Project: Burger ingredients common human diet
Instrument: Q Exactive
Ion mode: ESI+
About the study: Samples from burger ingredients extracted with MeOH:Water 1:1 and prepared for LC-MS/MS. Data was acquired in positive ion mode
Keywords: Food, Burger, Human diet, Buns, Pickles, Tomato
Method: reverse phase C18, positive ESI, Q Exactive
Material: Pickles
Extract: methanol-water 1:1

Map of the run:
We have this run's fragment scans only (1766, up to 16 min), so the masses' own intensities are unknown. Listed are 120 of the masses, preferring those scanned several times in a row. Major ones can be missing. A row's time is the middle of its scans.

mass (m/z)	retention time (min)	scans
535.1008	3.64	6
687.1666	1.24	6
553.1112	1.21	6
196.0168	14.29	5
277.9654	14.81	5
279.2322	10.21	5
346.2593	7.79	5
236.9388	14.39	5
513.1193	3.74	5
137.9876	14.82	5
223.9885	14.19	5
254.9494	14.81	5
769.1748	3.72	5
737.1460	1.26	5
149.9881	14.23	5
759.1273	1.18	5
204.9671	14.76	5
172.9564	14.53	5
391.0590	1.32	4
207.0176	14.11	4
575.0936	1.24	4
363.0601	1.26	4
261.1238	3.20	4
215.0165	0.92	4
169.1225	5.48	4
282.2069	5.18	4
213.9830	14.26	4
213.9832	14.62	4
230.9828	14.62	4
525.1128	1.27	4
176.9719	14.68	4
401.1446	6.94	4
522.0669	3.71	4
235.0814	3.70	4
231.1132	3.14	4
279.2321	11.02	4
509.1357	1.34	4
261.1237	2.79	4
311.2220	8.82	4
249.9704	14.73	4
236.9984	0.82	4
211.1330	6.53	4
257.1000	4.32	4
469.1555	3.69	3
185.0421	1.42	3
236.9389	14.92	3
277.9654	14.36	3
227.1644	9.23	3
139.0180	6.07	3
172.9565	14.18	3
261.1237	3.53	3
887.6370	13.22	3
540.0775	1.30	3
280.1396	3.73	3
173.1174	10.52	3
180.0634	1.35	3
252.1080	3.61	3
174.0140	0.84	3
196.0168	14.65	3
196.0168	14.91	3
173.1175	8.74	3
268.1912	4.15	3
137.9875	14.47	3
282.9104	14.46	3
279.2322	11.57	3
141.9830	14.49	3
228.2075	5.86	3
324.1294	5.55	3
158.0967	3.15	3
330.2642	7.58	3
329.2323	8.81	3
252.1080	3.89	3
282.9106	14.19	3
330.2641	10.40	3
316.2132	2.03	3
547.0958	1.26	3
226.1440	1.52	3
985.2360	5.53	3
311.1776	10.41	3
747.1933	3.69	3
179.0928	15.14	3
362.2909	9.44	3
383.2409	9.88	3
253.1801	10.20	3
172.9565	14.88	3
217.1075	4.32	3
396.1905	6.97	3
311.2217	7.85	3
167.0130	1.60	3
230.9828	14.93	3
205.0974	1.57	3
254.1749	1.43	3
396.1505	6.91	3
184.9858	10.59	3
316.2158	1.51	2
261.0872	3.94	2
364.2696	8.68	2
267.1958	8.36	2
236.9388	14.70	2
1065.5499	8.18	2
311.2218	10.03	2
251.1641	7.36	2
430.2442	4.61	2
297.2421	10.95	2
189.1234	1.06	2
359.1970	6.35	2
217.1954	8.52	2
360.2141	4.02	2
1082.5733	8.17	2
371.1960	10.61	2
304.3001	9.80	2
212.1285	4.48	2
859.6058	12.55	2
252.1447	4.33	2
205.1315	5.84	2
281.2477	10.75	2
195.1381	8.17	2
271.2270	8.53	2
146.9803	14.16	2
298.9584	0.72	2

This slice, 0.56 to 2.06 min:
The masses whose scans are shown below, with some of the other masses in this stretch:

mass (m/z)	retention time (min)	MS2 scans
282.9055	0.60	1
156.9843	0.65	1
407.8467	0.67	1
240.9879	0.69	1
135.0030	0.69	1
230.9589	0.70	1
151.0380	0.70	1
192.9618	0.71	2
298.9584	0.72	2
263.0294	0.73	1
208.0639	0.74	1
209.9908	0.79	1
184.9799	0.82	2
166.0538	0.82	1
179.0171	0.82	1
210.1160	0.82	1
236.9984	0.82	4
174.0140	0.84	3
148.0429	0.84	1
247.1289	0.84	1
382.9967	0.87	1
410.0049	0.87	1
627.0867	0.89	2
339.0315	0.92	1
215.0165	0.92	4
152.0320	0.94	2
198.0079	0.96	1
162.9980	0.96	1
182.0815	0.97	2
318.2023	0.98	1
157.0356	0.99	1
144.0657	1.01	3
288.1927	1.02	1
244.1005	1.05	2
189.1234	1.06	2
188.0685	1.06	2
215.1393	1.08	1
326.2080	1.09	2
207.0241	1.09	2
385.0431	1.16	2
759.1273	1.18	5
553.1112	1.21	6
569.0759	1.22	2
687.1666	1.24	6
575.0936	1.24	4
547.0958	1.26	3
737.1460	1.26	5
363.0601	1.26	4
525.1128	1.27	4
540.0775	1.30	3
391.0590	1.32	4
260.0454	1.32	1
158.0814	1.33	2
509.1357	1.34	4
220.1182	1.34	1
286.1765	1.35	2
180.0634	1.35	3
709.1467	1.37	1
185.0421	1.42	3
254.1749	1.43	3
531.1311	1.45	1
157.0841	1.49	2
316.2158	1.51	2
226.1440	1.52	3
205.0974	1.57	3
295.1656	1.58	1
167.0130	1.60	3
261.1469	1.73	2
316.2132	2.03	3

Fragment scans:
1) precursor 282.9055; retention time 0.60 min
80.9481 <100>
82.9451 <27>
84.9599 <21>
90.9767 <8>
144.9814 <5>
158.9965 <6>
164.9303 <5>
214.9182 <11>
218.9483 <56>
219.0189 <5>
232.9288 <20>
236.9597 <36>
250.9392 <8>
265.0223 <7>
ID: Likely inorganic or metal-containing ion. Confidence 0.80.

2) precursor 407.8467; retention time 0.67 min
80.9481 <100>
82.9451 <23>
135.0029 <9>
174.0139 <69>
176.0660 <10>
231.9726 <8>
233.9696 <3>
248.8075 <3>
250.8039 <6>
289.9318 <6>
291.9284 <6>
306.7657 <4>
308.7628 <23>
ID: Likely inorganic or metal-containing ion. Confidence 0.80.

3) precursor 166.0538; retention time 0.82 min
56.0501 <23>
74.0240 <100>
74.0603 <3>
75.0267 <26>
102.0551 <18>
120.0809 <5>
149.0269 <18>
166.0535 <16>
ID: [M+H]+, C5H11NO3S, CS(=O)CCC(N)C(=O)O, Methionine sulfoxide [level 2].
Peak formulas, by exact mass: m/z 56.0501 C3H6N+; m/z 74.0240 C2H4NO2+ (loss of C3H8OS); m/z 74.0603 C3H8NO+ (loss of C2H4O2S); m/z 102.0551 C4H8NO2+ (loss of CH4OS); m/z 149.0269 C5H9O3S+ (loss of NH3); m/z 166.0535 C5H12NO3S+ precursor

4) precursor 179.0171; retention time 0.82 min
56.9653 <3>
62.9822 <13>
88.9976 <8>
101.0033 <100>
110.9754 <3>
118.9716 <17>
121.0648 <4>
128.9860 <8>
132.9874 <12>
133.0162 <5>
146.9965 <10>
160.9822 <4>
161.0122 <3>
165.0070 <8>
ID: Composition C4H12NaO2S2+; not identified further. Another ion of the same compound would help confirm this. Confidence 0.93.
Peak formulas, by exact mass: m/z 101.0033 C2H6NaOS+ (loss of C2H6OS)

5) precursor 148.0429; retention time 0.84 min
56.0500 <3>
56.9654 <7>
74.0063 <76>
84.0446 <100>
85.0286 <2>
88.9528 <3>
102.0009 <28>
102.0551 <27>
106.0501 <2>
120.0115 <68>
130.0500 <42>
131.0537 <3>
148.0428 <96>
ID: Best ion formula, uncertain: C5H10NO2S+. Confidence 0.83.
Peak formulas, by exact mass: m/z 74.0063 C2H4NS+ (loss of C3H6O2); m/z 84.0446 C4H6NO+ (loss of CH4OS); m/z 102.0009 C3H4NOS+ (loss of C2H6O); m/z 102.0551 C4H8NO2+ (loss of CH2S); m/z 120.0115 C3H6NO2S+ (loss of C2H4); m/z 148.0428 C5H10NO2S+ precursor

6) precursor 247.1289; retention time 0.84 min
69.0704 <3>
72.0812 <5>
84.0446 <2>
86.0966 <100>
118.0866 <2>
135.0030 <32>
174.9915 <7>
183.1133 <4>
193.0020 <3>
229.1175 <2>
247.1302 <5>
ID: Ion C10H19N2O5+, likely [M+H]+ of C10H18N2O5; structure open. Confidence 0.95. Likely class: Carboxylic acids and derivatives.
Peak formulas, by exact mass: m/z 72.0812 C4H10N+; m/z 86.0966 C5H12N+; m/z 135.0030 C2H3N2O5+; m/z 247.1302 C10H19N2O5+ precursor
Possible structures for C10H18N2O5 [M+H]+ (probability): Ile-Asp, CCC(C)C(N)C(=O)NC(CC(=O)O)C(=O)O 0.14; Leu-Asp, CC(C)CC(N)C(=O)NC(CC(=O)O)C(=O)O 0.12; Asp-Ile, CCC(C)C(NC(=O)C(N)CC(=O)O)C(=O)O 0.03; not listed 0.71

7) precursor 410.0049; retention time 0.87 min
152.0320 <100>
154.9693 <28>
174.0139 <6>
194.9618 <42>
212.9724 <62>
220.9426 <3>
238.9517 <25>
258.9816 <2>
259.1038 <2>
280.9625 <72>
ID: Likely inorganic or metal-containing ion. Confidence 0.65.

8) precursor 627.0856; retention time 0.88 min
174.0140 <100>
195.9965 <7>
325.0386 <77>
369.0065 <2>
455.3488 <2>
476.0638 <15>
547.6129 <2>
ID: Unknown.

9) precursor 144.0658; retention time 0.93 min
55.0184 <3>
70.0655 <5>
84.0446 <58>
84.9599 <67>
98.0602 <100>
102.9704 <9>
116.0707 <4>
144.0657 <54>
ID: Composition C6H10NO3+; not identified further. Confidence 0.99.
Peak formulas, by exact mass: m/z 70.0655 C4H8N+ (loss of C2H2O3); m/z 84.0446 C4H6NO+ (loss of C2H4O2); m/z 98.0602 C5H8NO+ (loss of CH2O2); m/z 116.0707 C5H10NO2+ (loss of CO); m/z 144.0657 C6H10NO3+ precursor

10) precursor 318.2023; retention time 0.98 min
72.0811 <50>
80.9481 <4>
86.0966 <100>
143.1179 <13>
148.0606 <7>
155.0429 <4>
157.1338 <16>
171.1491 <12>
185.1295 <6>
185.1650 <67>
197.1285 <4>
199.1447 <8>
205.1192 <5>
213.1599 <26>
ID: Ion C14H28N3O5+, likely [M+H]+ of C14H27N3O5; structure open. Confidence 0.97. Likely class: Polypeptides.
Peak formulas, by exact mass: m/z 72.0811 C4H10N+; m/z 86.0966 C5H12N+; m/z 143.1179 C7H15N2O+; m/z 148.0606 C5H10NO4+; m/z 157.1338 C8H17N2O+; m/z 171.1491 C9H19N2O+; m/z 185.1295 C9H17N2O2+; m/z 185.1650 C10H21N2O+; m/z 199.1447 C10H19N2O2+; m/z 205.1192 C8H17N2O4+; m/z 213.1599 C11H21N2O2+
Possible structures for C14H27N3O5 [M+H]+ (probability): Val-Ile-Ser, CCC(C)C(NC(=O)C(N)C(C)C)C(=O)NC(CO)C(=O)O 0.13; Val-Leu-Ser, CC(C)CC(NC(=O)C(N)C(C)C)C(=O)NC(CO)C(=O)O 0.06; Ile-Val-Ser, CCC(C)C(N)C(=O)NC(C(=O)NC(CO)C(=O)O)C(C)C 0.06; Leu-Val-Ser, CC(C)CC(N)C(=O)NC(C(=O)NC(CO)C(=O)O)C(C)C 0.03; not listed 0.72

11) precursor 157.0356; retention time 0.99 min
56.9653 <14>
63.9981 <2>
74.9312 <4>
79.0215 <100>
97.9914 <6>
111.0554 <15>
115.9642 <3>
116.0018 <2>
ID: Composition C4H13O2S2+; not identified further. Confidence 0.99.
Peak formulas, by exact mass: m/z 79.0215 C2H7OS+ (loss of C2H6OS)

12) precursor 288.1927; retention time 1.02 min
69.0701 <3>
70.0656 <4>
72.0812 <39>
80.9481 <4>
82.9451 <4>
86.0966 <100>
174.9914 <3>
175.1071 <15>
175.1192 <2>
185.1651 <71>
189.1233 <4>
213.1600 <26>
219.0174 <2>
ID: Ion C13H26N3O4+, likely [M+H]+ of C13H25N3O4; structure open. Confidence 0.99. Likely class: Polypeptides.
Peak formulas, by exact mass: m/z 72.0812 C4H10N+; m/z 86.0966 C5H12N+; m/z 175.1071 C7H15N2O3+; m/z 185.1651 C10H21N2O+; m/z 189.1233 C8H17N2O3+ (loss of C5H9NO); m/z 213.1600 C11H21N2O2+ (loss of C2H5NO2)
Possible structures for C13H25N3O4 [M+H]+ (probability): Ile-Val-Gly, CCC(C)C(N)C(=O)NC(C(=O)NCC(=O)O)C(C)C 0.43; Val-Ile-Gly, CCC(C)C(NC(=O)C(N)C(C)C)C(=O)NCC(=O)O 0.04; not listed 0.53

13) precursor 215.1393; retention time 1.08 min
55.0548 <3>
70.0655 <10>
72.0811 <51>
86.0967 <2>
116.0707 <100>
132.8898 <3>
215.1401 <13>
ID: Valylproline, C10H18N2O3, [M+H]+, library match (level 2). SMILES CC(C)C(N)C(=O)N1CCCC1C(=O)O.
Peak formulas, by exact mass: m/z 55.0548 C4H7+; m/z 70.0655 C4H8N+ pyrrolinium (proline/pyrrolidine immonium); m/z 72.0811 C4H10N+ valine immonium; m/z 86.0967 C5H12N+; m/z 116.0707 C5H10NO2+ (loss of C5H9NO); m/z 215.1401 C10H19N2O3+ precursor

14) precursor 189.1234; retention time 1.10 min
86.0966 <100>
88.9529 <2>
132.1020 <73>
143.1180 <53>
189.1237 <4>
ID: Ion C8H17N2O3+, likely [M+H]+ of C8H16N2O3; structure open. Confidence 0.98. Likely class: Carboxylic acids and derivatives.
Peak formulas, by exact mass: m/z 86.0966 C5H12N+; m/z 132.1020 C6H14NO2+ (loss of C2H3NO); m/z 143.1180 C7H15N2O+ (loss of CH2O2); m/z 189.1237 C8H17N2O3+ precursor
Possible structures for C8H16N2O3 [M+H]+ (probability): Gly-Ile, CCC(C)C(NC(=O)CN)C(=O)O 0.16; Gly-Leu, CC(C)CC(NC(=O)CN)C(=O)O 0.12; not listed 0.72

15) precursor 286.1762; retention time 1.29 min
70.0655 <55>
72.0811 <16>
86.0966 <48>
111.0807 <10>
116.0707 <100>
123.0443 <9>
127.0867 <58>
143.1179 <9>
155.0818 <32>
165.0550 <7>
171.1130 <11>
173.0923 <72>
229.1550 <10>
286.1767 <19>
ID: Ion C13H24N3O4+, likely [M+H]+ of C13H23N3O4; structure open. Confidence 0.94.
Peak formulas, by exact mass: m/z 70.0655 C4H8N+; m/z 72.0811 C4H10N+; m/z 86.0966 C5H12N+; m/z 111.0807 C7H11O+; m/z 116.0707 C5H10NO2+; m/z 123.0443 C7H7O2+; m/z 127.0867 C6H11N2O+; m/z 143.1179 C7H15N2O+; m/z 155.0818 C7H11N2O2+; m/z 171.1130 C8H15N2O2+; m/z 173.0923 C7H13N2O3+; m/z 229.1550 C11H21N2O3+ (loss of C2H3NO); m/z 286.1767 C13H24N3O4+ precursor
Possible structures for C13H23N3O4 [M+H]+ (probability): Gly-Pro-Ile, CCC(C)C(NC(=O)C1CCCN1C(=O)CN)C(=O)O 0.15; Gly-Pro-Leu, CC(C)CC(NC(=O)C1CCCN1C(=O)CN)C(=O)O 0.10; not listed 0.75

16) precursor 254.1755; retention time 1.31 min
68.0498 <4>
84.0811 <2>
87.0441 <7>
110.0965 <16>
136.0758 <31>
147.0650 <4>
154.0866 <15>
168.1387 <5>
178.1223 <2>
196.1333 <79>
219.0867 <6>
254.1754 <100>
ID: Composition C14H24NO3+; not identified further. Confidence 0.93.
Peak formulas, by exact mass: m/z 68.0498 C4H6N+; m/z 87.0441 C4H7O2+; m/z 110.0965 C7H12N+; m/z 136.0758 C8H10NO+; m/z 154.0866 C8H12NO2+; m/z 168.1387 C10H18NO+ (loss of C4H6O2); m/z 196.1333 C11H18NO2+ (loss of C3H6O); m/z 254.1754 C14H24NO3+ precursor

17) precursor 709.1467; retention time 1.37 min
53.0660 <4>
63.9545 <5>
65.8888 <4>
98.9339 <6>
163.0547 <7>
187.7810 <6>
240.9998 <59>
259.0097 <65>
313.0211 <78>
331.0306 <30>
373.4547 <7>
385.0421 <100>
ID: Precursor loses C12H20O10 to 385.0421. Candidate ion formulas, none certain: C28H37O17S2+, score 0.86. Top candidate: [M+H]+ of C28H36O17S2. If C28H37O17S2+: assigned product ions: 385.0421 C16H17O7S2+, 313.0211 C13H13O5S2+, 240.9998 C10H9O3S2+, 163.0547 C13H7+.

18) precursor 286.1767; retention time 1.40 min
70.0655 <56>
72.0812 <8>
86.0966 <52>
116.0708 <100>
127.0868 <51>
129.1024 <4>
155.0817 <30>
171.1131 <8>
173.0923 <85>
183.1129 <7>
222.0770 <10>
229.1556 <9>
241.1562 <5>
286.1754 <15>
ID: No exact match. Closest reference: diprotin A, CCC(C)C(N)C(=O)N1CCCC1C(=O)NC(C(=O)O)C(C)CC ([M+H]+ 342.2387), shifted by -56.0626 (-C4H8). So [M+H]+ of C13H23N3O4. The scaffold is a hypothesis.
Peak formulas, by exact mass: m/z 70.0655 C4H8N+; m/z 72.0812 C4H10N+; m/z 86.0966 C5H12N+; m/z 116.0708 C5H10NO2+; m/z 127.0868 C6H11N2O+; m/z 129.1024 C6H13N2O+; m/z 155.0817 C7H11N2O2+; m/z 173.0923 C7H13N2O3+; m/z 229.1556 C11H21N2O3+ (loss of C2H3NO); m/z 286.1754 C13H24N3O4+ precursor

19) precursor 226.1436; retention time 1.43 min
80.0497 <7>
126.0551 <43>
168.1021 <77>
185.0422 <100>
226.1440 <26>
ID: Composition C12H20NO3+; not identified further. Confidence 0.96.
Peak formulas, by exact mass: m/z 80.0497 C5H6N+; m/z 126.0551 C6H8NO2+; m/z 168.1021 C9H14NO2+ (loss of C3H6O); m/z 226.1440 C12H20NO3+ precursor

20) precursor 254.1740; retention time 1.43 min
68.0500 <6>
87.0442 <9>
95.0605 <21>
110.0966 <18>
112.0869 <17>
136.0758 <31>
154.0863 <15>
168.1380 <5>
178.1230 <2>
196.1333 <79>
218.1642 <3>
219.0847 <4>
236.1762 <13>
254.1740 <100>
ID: Composition C14H24NO3+; not identified further. Confidence 0.93.
Peak formulas, by exact mass: m/z 68.0500 C4H6N+; m/z 87.0442 C4H7O2+; m/z 110.0966 C7H12N+; m/z 136.0758 C8H10NO+; m/z 154.0863 C8H12NO2+; m/z 168.1380 C10H18NO+ (loss of C4H6O2); m/z 196.1333 C11H18NO2+ (loss of C3H6O); m/z 254.1740 C14H24NO3+ precursor

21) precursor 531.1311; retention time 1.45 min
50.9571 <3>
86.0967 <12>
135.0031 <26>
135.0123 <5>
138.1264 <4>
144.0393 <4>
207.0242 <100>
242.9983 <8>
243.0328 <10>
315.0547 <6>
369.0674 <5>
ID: Precursor loses C12H20O10 to 207.0242. By mass alone: 86.0967 C5H12N+.

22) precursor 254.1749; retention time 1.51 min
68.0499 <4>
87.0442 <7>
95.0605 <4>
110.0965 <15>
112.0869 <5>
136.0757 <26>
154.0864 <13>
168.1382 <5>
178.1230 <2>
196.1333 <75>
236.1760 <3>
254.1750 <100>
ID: Composition C14H24NO3+; not identified further. Confidence 0.93.
Peak formulas, by exact mass: m/z 68.0499 C4H6N+; m/z 87.0442 C4H7O2+; m/z 110.0965 C7H12N+; m/z 136.0757 C8H10NO+; m/z 154.0864 C8H12NO2+; m/z 168.1382 C10H18NO+ (loss of C4H6O2); m/z 196.1333 C11H18NO2+ (loss of C3H6O); m/z 254.1750 C14H24NO3+ precursor

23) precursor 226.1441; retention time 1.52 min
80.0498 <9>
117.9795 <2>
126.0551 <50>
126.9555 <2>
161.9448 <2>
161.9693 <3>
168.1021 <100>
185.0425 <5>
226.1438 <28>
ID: Composition C12H20NO3+; not identified further. Confidence 0.96.
Peak formulas, by exact mass: m/z 80.0498 C5H6N+; m/z 126.0551 C6H8NO2+; m/z 168.1021 C9H14NO2+ (loss of C3H6O); m/z 226.1438 C12H20NO3+ precursor

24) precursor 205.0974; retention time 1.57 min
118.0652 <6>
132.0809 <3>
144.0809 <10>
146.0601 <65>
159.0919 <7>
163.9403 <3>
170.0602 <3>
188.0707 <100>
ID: Neutral formula C11H12N2O2 ([M+H]+); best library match Tryptophan, SMILES NC(Cc1c[nH]c2ccccc12)C(=O)O. Alternative with the same formula: O=C(O)CNCc1c[nH]c2ccccc12. Belongs to Organoheterocyclic compounds / Indoles and derivatives.
Peak formulas, by exact mass: m/z 118.0652 C8H8N+ (loss of C3H5NO2); m/z 132.0809 C9H10N+ (loss of C2H3NO2); m/z 144.0809 C10H10N+ (loss of CH3NO2); m/z 146.0601 C9H8NO+ (loss of C2H5NO); m/z 159.0919 C10H11N2+ (loss of CH2O2); m/z 170.0602 C11H8NO+ (loss of H2O + NH3); m/z 188.0707 C11H10NO2+ (loss of NH3)

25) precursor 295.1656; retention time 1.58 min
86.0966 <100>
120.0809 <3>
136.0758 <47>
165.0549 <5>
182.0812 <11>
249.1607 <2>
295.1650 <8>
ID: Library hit: Ile-Tyr; C15H22N2O4; [M+H]+; CCC(C)C(N)C(=O)NC(Cc1ccc(O)cc1)C(=O)O. Stereochemistry is not determined.
Peak formulas, by exact mass: m/z 86.0966 C5H12N+; m/z 120.0809 C8H10N+; m/z 136.0758 C8H10NO+; m/z 165.0549 C9H9O3+; m/z 182.0812 C9H12NO3+; m/z 295.1650 C15H23N2O4+ precursor

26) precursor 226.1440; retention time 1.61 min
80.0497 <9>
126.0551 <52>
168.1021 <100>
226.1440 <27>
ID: Composition C12H20NO3+; not identified further. Confidence 0.96.
Peak formulas, by exact mass: m/z 80.0497 C5H6N+; m/z 126.0551 C6H8NO2+; m/z 168.1021 C9H14NO2+ (loss of C3H6O); m/z 226.1440 C12H20NO3+ precursor

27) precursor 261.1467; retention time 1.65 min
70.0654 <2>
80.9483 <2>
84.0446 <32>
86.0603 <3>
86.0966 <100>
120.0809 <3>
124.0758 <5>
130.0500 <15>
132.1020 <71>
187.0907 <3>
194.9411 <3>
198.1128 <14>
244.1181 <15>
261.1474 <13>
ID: [M+H]+ of C11H20N2O5; a weak lead is gamma-Glutamylleucine, CC(C)CC(NC(=O)CCC(N)C(=O)O)C(=O)O or something close to it. Confidence 0.66.
Peak formulas, by exact mass: m/z 84.0446 C4H6NO+; m/z 86.0966 C5H12N+; m/z 124.0758 C7H10NO+; m/z 130.0500 C5H8NO3+; m/z 132.1020 C6H14NO2+; m/z 198.1128 C10H16NO3+ (loss of CH5NO2); m/z 244.1181 C11H18NO5+ (loss of NH3); m/z 261.1474 C11H21N2O5+ precursor
Possible structures for C11H20N2O5 [M+H]+ (probability): gamma-Glutamylleucine, CC(C)CC(NC(=O)CCC(N)C(=O)O)C(=O)O 0.38; gamma-Glu-Ile, CCC(C)C(NC(=O)CCC(N)C(=O)O)C(=O)O 0.11; 2-[[(4S)-4-amino-4-carboxybutanoyl]amino]hexanoic acid, CCCCC(NC(=O)CCC(N)C(=O)O)C(=O)O 0.03; not listed 0.48

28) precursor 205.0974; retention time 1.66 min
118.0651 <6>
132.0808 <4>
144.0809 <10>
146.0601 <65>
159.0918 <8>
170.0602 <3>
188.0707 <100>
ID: Level 2: Tryptophan | C11H12N2O2 | [M+H]+ | NC(Cc1c[nH]c2ccccc12)C(=O)O Could also be O=C(O)CNCc1c[nH]c2ccccc12.
Peak formulas, by exact mass: m/z 118.0651 C8H8N+ (loss of C3H5NO2); m/z 132.0808 C9H10N+ (loss of C2H3NO2); m/z 144.0809 C10H10N+ (loss of CH3NO2); m/z 146.0601 C9H8NO+ (loss of C2H5NO); m/z 159.0918 C10H11N2+ (loss of CH2O2); m/z 170.0602 C11H8NO+ (loss of H2O + NH3); m/z 188.0707 C11H10NO2+ (loss of NH3)

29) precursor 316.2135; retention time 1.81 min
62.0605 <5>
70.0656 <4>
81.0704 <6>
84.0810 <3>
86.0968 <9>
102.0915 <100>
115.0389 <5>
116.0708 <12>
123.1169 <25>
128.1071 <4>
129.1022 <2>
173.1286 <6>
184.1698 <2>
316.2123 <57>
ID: Ion C16H30NO5+, likely [M+H]+ of C16H29NO5; structure open. Confidence 0.96. Likely class: Fatty Acyls.
Peak formulas, by exact mass: m/z 62.0605 C2H8NO+; m/z 70.0656 C4H8N+; m/z 81.0704 C6H9+; m/z 86.0968 C5H12N+; m/z 102.0915 C5H12NO+; m/z 115.0389 C5H7O3+; m/z 116.0708 C5H10NO2+; m/z 123.1169 C9H15+; m/z 316.2123 C16H30NO5+ precursor
Possible structures for C16H29NO5 [M+H]+ (probability): COC(=O)CCC(=O)OCCN1C(C)(C)CC(O)CC1(C)C 0.07; CC1(C)CC(OC(=O)CCCC(=O)O)CC(C)(C)N1CCO (in silico) 0.04; COC(=O)CCC(=O)OC1CC(C)(C)N(CCO)C(C)(C)C1 (in silico) 0.04; not listed 0.85

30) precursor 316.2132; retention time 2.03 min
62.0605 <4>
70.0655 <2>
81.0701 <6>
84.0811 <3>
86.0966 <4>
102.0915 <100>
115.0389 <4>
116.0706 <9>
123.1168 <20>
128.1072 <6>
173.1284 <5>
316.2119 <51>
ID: Ion C16H30NO5+, likely [M+H]+ of C16H29NO5; structure open. Confidence 0.97. Likely class: Fatty Acyls.
Peak formulas, by exact mass: m/z 62.0605 C2H8NO+; m/z 81.0701 C6H9+; m/z 102.0915 C5H12NO+; m/z 116.0706 C5H10NO2+; m/z 123.1168 C9H15+; m/z 128.1072 C7H14NO+; m/z 316.2119 C16H30NO5+ precursor
Possible structures for C16H29NO5 [M+H]+ (probability): COC(=O)CCC(=O)OCCN1C(C)(C)CC(O)CC1(C)C 0.07; CC1(C)CC(OC(=O)CCCC(=O)O)CC(C)(C)N1CCO (in silico) 0.04; COC(=O)CCC(=O)OC1CC(C)(C)N(CCO)C(C)(C)C1 (in silico) 0.04; not listed 0.85

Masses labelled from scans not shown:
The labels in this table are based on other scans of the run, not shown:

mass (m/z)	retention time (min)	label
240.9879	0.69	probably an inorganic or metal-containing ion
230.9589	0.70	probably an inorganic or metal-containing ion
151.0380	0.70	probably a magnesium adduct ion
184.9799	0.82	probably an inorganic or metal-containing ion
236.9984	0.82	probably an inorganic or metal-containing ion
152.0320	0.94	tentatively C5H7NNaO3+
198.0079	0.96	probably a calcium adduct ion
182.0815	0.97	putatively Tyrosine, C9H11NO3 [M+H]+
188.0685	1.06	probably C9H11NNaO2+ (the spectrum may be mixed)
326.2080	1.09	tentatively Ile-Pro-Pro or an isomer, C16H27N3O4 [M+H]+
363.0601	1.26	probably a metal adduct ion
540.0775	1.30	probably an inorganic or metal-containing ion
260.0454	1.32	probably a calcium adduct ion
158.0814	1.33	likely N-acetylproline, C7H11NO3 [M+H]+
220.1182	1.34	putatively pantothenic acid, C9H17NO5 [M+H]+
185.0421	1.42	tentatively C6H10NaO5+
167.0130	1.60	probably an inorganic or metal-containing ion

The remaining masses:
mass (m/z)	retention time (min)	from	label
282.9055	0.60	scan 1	probably an inorganic or metal-containing ion
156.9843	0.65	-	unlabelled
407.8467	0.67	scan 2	probably an inorganic or metal-containing ion
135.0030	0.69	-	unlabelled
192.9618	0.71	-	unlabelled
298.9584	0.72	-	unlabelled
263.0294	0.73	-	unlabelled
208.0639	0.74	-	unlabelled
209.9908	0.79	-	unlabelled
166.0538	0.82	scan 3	putatively Methionine sulfoxide, C5H11NO3S [M+H]+
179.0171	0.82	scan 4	probably C4H12NaO2S2+
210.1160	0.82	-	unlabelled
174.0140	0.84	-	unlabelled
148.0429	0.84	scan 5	tentatively C5H10NO2S+
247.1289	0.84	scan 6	probably C10H18N2O5 [M+H]+
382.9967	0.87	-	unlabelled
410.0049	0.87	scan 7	probably an inorganic or metal-containing ion
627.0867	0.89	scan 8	unlabelled
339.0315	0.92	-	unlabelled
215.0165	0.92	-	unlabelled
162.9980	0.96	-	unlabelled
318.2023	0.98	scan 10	probably C14H27N3O5 [M+H]+
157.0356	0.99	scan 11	C4H13O2S2+
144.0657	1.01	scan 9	C6H10NO3+
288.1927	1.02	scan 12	probably C13H25N3O4 [M+H]+
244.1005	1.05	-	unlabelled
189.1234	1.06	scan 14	probably C8H16N2O3 [M+H]+
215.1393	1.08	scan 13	putatively Valylproline, C10H18N2O3 [M+H]+
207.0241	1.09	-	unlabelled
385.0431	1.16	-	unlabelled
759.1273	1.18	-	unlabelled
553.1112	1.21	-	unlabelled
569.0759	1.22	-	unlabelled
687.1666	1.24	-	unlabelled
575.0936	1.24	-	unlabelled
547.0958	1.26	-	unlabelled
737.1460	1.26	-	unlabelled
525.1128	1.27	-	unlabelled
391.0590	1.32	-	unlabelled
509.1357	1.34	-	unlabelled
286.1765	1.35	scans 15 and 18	probably C13H23N3O4 [M+H]+
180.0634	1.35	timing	probably [M+Na]+ of the molecule that gives 158.0814 (likely N-acetylproline)
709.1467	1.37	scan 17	unlabelled
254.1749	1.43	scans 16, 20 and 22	C14H24NO3+
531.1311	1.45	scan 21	unlabelled
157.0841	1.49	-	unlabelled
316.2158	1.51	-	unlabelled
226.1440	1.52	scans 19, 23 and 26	C12H20NO3+
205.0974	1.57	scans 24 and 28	putatively Tryptophan or an isomer, C11H12N2O2 [M+H]+
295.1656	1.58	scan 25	putatively Ile-Tyr or an isomer, C15H22N2O4 [M+H]+
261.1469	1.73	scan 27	tentatively gamma-Glutamylleucine or an isomer, C11H20N2O5 [M+H]+
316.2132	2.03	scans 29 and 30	probably C16H29NO5 [M+H]+

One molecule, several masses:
- At 1.33 min, 2 masses probably come from one molecule, likely N-acetylproline (C7H11NO3): 158.0814 [M+H]+ and 180.0634 [M+Na]+.